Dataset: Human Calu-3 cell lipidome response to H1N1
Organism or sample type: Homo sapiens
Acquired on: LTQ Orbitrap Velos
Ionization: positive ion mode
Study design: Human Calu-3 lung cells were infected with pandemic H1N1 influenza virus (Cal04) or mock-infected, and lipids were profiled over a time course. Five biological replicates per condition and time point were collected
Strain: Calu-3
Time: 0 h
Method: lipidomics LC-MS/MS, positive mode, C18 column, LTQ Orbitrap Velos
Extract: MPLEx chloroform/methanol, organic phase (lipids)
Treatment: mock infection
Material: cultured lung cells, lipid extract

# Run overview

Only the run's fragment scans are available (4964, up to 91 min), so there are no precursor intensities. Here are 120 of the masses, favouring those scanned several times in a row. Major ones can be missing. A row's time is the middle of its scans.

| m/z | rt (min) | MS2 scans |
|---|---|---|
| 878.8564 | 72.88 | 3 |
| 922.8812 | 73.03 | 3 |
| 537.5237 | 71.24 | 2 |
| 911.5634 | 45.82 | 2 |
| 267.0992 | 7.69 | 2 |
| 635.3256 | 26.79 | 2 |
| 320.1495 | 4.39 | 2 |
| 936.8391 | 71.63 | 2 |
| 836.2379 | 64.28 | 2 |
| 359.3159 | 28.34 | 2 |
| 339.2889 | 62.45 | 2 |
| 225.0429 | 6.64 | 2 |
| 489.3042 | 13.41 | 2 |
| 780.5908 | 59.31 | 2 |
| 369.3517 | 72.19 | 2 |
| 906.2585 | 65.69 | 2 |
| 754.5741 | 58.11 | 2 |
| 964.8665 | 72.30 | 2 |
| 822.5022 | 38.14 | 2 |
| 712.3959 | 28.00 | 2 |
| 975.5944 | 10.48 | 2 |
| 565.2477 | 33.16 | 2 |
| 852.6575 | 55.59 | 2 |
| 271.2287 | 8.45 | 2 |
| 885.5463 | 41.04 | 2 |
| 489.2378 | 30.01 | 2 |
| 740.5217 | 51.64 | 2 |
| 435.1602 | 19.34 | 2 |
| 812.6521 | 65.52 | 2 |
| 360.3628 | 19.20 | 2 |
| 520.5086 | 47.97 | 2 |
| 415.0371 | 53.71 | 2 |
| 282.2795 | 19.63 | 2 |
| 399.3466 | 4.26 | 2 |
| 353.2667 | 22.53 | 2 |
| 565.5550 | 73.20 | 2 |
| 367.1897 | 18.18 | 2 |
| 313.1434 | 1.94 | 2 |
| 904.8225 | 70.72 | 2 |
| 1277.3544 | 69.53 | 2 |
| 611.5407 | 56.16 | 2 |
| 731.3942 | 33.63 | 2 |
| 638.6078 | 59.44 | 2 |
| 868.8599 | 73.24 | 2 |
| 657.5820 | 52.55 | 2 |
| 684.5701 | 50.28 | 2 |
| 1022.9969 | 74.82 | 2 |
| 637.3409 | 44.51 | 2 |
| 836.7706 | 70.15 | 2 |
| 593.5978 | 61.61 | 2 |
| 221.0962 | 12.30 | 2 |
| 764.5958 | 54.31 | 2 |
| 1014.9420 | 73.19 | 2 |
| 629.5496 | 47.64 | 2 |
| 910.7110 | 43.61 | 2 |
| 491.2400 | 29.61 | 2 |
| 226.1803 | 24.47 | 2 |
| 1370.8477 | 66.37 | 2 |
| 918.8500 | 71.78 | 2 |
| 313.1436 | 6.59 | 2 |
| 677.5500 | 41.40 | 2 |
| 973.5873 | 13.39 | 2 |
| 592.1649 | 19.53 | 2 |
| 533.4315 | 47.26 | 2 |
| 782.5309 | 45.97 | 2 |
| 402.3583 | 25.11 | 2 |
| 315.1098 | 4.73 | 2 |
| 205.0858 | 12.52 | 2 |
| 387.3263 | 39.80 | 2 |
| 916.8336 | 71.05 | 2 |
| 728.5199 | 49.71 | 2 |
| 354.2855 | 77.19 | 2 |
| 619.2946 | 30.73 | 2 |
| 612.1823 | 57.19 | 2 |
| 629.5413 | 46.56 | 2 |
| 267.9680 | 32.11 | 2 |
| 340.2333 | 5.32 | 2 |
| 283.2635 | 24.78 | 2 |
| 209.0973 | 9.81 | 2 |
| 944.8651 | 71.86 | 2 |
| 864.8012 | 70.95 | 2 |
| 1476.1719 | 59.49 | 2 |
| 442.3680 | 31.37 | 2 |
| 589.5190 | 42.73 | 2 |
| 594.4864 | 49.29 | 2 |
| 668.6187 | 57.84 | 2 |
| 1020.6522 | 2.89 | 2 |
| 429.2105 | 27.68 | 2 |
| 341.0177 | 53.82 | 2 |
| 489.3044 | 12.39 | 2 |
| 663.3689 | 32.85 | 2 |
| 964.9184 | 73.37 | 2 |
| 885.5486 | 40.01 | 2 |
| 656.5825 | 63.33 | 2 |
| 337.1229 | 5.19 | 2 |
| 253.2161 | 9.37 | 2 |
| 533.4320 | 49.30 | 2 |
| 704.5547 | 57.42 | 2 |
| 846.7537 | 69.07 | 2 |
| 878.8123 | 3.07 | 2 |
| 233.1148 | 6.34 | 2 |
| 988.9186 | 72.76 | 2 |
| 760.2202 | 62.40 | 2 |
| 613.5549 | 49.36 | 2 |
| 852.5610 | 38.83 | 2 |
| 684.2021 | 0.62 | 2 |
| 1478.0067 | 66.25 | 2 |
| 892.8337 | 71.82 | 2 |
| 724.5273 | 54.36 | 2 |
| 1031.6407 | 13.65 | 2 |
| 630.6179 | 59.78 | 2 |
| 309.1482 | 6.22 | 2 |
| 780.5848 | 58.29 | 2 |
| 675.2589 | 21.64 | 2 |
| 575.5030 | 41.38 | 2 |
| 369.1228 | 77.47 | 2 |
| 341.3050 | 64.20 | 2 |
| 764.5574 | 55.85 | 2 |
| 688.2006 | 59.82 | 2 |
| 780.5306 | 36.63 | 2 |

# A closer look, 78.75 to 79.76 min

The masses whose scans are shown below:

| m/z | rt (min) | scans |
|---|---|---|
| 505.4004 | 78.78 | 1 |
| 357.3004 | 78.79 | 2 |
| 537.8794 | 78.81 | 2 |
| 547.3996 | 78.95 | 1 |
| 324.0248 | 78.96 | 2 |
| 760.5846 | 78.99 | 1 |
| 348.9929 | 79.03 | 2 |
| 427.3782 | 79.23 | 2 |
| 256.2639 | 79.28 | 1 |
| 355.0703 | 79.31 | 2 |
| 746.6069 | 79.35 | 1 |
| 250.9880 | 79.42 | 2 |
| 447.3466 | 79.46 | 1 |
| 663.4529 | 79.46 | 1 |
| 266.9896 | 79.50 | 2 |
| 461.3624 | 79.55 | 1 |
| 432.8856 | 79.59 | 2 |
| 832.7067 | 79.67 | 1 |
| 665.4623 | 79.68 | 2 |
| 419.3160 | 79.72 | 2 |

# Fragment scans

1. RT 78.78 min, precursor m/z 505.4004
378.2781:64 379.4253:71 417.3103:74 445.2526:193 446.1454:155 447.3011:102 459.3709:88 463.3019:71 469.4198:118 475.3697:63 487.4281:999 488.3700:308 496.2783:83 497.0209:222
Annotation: Tentative composition C30H53N2O4+. A better scan would help confirm this. Some main peaks are unassigned, so the spectrum may be mixed.

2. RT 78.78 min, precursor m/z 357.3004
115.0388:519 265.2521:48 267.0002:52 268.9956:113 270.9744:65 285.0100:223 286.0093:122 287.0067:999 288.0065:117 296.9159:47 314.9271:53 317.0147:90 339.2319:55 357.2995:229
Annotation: Ion C21H41O4+, likely [M+H]+ of C21H40O4; structure open.

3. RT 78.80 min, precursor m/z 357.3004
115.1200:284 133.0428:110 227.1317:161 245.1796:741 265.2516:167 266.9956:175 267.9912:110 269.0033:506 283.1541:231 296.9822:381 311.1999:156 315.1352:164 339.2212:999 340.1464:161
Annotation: Tentative composition C21H41O4+. Some main peaks are unassigned, so the spectrum may be mixed.

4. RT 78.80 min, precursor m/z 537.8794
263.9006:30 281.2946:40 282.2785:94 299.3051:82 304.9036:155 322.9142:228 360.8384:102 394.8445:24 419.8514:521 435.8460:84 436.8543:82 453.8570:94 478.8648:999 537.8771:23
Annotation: Likely inorganic or metal-containing ion.

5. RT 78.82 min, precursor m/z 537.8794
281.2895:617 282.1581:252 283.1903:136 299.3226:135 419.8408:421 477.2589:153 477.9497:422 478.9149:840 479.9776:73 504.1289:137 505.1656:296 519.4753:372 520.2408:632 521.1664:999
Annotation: Likely inorganic or metal-containing ion. A better scan would help confirm this.

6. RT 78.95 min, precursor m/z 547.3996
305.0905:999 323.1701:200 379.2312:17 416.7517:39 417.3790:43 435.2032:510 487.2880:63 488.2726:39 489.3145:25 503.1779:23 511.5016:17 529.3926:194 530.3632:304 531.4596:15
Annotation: Ion formula C33H55O6+; adduct and structure open. A better scan would help confirm this. Some main peaks are unassigned, so the spectrum may be mixed.

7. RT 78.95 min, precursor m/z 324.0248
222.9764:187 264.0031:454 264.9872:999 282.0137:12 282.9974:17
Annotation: Mass differences fit C2H4O2 to 264.0031. Formula candidates: C8H16KNO8P+ 0.30.

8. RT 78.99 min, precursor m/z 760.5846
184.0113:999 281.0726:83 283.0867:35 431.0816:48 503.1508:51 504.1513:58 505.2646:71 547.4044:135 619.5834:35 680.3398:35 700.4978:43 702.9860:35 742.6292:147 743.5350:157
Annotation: Ion formula C42H83NO8P+; adduct and structure open. A better scan would help confirm this.

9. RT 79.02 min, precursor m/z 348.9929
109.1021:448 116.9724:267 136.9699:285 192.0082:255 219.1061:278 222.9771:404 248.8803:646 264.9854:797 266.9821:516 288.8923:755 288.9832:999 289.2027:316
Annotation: Likely inorganic or metal-containing ion.

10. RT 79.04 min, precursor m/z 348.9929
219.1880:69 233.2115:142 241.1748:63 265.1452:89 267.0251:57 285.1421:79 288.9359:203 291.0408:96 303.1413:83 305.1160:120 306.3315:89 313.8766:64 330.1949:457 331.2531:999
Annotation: Likely inorganic or metal-containing ion. A better scan would help confirm this.

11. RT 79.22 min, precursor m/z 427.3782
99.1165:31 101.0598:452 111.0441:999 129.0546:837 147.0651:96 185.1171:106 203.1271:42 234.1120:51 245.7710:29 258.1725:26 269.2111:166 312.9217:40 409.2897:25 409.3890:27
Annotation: Ion C26H51O4+, likely [M+H]+ of C26H50O4; structure open.
Structure candidates for C26H50O4 [M+H]+, most likely first: bis(8-methylnonyl) hexanedioate, CC(C)CCCCCCCOC(=O)CCCCC(=O)OCCCCCCCC(C)C, p=21%; didecyl hexanedioate, CCCCCCCCCCOC(=O)CCCCC(=O)OCCCCCCCCCC, p=8%; bis(5-methyl-2-propan-2-ylhexyl) hexanedioate, CC(C)CCC(COC(=O)CCCCC(=O)OCC(CCC(C)C)C(C)C)C(C)C, p=3%; not listed, p=68%
Fragment ions: 269.2111 C16H29O3+ (loss of C10H22O); 203.1271 C10H19O4+; 185.1171 C10H17O3+; 147.0651 C6H11O4+; 129.0546 C6H9O3+; 111.0441 C6H7O2+; 101.0598 C5H9O2+

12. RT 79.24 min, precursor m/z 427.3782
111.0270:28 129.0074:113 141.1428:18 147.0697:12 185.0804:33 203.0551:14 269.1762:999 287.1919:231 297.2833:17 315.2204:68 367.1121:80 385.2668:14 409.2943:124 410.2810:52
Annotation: Ion formula C26H51O4+; adduct and structure open. A better scan would help confirm this. Some main peaks are unassigned, so the spectrum may be mixed.

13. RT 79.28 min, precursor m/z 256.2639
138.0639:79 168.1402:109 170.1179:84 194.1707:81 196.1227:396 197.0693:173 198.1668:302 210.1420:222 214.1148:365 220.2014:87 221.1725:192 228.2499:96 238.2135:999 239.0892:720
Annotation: Tentative composition C16H34NO+. Some main peaks are unassigned, so the spectrum may be mixed.

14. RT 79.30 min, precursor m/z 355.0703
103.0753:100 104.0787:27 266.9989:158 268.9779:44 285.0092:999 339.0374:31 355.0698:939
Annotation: Likely siloxane background ion.

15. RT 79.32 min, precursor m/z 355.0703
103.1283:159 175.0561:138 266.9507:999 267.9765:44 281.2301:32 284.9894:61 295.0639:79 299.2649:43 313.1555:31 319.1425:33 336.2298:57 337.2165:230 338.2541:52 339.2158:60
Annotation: Likely siloxane background ion. A better scan would help confirm this.

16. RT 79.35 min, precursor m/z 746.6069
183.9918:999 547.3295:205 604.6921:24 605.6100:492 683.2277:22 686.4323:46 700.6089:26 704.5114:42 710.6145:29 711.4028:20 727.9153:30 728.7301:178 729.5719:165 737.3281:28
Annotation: Tentative composition C42H85NO7P+.
Fragment ions: 183.9918 C7H5O4P+•

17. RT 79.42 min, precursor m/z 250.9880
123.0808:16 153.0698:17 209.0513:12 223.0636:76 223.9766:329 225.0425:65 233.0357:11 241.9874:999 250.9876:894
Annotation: Likely inorganic or metal-containing ion.

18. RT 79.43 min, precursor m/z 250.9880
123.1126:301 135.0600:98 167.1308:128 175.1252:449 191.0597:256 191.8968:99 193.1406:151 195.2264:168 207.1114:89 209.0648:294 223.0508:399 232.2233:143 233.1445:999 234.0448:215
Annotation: Likely inorganic or metal-containing ion. A better scan would help confirm this.

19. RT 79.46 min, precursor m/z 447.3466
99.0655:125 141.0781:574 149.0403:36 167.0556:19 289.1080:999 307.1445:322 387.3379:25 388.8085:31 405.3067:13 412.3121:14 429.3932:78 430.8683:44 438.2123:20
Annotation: Tentative composition C28H47O4+. This ion alone may not settle the call. Some main peaks are unassigned, so the spectrum may be mixed.

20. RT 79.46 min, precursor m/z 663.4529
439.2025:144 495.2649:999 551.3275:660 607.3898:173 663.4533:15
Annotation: [M+H]+ of C42H63O4P, probably Tris(2,4-di-tert-butylphenyl)phosphate, CC(C)(C)c1ccc(OP(=O)(Oc2ccc(C(C)(C)C)cc2C(C)(C)C)Oc2ccc(C(C)(C)C)cc2C(C)(C)C)c(C(C)(C)C)c1. Class: Organic phosphoric acids and derivatives.
Structure candidates for C42H63O4P [M+H]+, most likely first: Tris(2,4-di-tert-butylphenyl)phosphate, CC(C)(C)c1ccc(OP(=O)(Oc2ccc(C(C)(C)C)cc2C(C)(C)C)Oc2ccc(C(C)(C)C)cc2C(C)(C)C)c(C(C)(C)C)c1, p=80%; tris(3,5-ditert-butylphenyl) phosphate, CC(C)(C)c1cc(OP(=O)(Oc2cc(C(C)(C)C)cc(C(C)(C)C)c2)Oc2cc(C(C)(C)C)cc(C(C)(C)C)c2)cc(C(C)(C)C)c1, p=4%; not listed, p=16%
Fragment ions: 663.4533 precursor; 607.3898 C38H56O4P+ (loss of C4H8); 551.3275 C34H48O4P+ (loss of C8H16); 495.2649 C30H40O4P+ (loss of C12H24); 439.2025 C26H32O4P+

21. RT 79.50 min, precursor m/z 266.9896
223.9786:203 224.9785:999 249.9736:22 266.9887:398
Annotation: Likely inorganic or metal-containing ion.

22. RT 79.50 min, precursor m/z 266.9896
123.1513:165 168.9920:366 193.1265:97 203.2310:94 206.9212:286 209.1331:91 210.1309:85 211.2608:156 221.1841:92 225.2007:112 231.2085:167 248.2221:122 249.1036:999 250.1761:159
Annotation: Likely inorganic or metal-containing ion. A better scan would help confirm this.

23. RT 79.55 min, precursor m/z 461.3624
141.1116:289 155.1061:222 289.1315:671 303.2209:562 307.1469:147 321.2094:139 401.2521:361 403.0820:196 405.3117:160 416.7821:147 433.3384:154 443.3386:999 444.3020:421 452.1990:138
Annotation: Tentative composition C29H49O4+. A better scan would help confirm this. Some main peaks are unassigned, so the spectrum may be mixed.

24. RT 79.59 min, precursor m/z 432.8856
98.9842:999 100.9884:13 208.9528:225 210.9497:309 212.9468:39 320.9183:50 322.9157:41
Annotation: Likely inorganic or metal-containing ion.

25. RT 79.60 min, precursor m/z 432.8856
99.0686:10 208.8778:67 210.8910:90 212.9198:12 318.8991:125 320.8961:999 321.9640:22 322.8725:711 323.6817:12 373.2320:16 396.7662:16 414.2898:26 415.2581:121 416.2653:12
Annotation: Likely inorganic or metal-containing ion.

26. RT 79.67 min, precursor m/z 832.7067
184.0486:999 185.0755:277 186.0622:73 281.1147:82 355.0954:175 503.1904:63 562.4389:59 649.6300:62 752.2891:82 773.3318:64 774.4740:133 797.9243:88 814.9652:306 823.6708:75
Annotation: Tentative composition C48H97NO7P+. What was isolated is the M+2 isotope of that ion.

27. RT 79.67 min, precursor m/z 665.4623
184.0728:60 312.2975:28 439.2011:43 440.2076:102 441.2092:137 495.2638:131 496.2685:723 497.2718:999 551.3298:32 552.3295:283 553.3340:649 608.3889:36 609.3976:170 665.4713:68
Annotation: Tentative composition C42H64O4P+. What was isolated is the M+2 isotope of that ion.

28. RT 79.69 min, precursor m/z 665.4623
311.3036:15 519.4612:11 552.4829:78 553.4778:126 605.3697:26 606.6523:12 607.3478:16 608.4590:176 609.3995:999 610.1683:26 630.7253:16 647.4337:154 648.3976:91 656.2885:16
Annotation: Tentative composition C42H64O4P+. What was isolated is the M+2 isotope of that ion.

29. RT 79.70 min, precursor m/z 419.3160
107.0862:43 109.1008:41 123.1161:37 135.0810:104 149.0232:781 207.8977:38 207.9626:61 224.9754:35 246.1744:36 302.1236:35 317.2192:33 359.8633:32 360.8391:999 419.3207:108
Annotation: Ion C26H43O4+, likely [M+H]+ of C26H42O4; structure open.

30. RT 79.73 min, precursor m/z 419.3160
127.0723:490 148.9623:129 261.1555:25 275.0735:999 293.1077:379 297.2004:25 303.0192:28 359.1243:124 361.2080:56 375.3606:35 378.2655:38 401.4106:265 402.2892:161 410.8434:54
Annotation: Tentative composition C26H43O4+. A better scan would help confirm this. Some main peaks are unassigned, so the spectrum may be mixed.

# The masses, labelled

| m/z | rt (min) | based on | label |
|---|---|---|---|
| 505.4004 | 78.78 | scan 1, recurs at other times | tentatively C30H53N2O4+ (the spectrum may be mixed) (perhaps background, or a peak's tail) |
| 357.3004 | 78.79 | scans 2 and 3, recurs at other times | probably C21H40O4 [M+H]+ (perhaps background, or a peak's tail) |
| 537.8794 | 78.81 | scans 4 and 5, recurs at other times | probably an inorganic or metal-containing ion (perhaps background, or a peak's tail) |
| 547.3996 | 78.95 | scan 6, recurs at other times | probably C33H55O6+ (the spectrum may be mixed) (perhaps background, or a peak's tail) |
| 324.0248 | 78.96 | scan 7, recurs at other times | unknown (perhaps background, or a peak's tail) |
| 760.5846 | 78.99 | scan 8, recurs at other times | probably C42H83NO8P+ (perhaps background, or a peak's tail) |
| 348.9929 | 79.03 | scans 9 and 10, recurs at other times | probably an inorganic or metal-containing ion (perhaps background, or a peak's tail) |
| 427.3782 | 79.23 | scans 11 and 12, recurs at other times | probably C26H50O4 [M+H]+ (perhaps background, or a peak's tail) |
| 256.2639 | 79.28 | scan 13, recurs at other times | tentatively C16H34NO+ (the spectrum may be mixed) (perhaps background, or a peak's tail) |
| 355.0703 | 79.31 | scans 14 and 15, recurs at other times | probably a siloxane background ion (perhaps background, or a peak's tail) |
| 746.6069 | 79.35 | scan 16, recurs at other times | tentatively C42H85NO7P+ (perhaps background, or a peak's tail) |
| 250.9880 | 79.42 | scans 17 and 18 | probably an inorganic or metal-containing ion |
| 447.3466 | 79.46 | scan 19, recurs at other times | tentatively C28H47O4+ (the spectrum may be mixed) (perhaps background, or a peak's tail) |
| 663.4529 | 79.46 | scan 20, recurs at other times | likely Tris(2,4-di-tert-butylphenyl)phosphate, C42H63O4P [M+H]+, usually a lab contaminant (perhaps background, or a peak's tail) |
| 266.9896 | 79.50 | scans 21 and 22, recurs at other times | probably an inorganic or metal-containing ion (perhaps background, or a peak's tail) |
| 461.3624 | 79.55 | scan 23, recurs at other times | tentatively C29H49O4+ (the spectrum may be mixed) (perhaps background, or a peak's tail) |
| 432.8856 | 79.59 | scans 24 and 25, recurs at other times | probably an inorganic or metal-containing ion (perhaps background, or a peak's tail) |
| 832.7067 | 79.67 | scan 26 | perhaps an isotope peak of C48H97NO7P+ |
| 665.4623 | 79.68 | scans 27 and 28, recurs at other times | perhaps an isotope peak of C42H64O4P+ (perhaps background, or a peak's tail) |
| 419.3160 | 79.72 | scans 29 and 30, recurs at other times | probably C26H42O4 [M+H]+ (perhaps background, or a peak's tail) |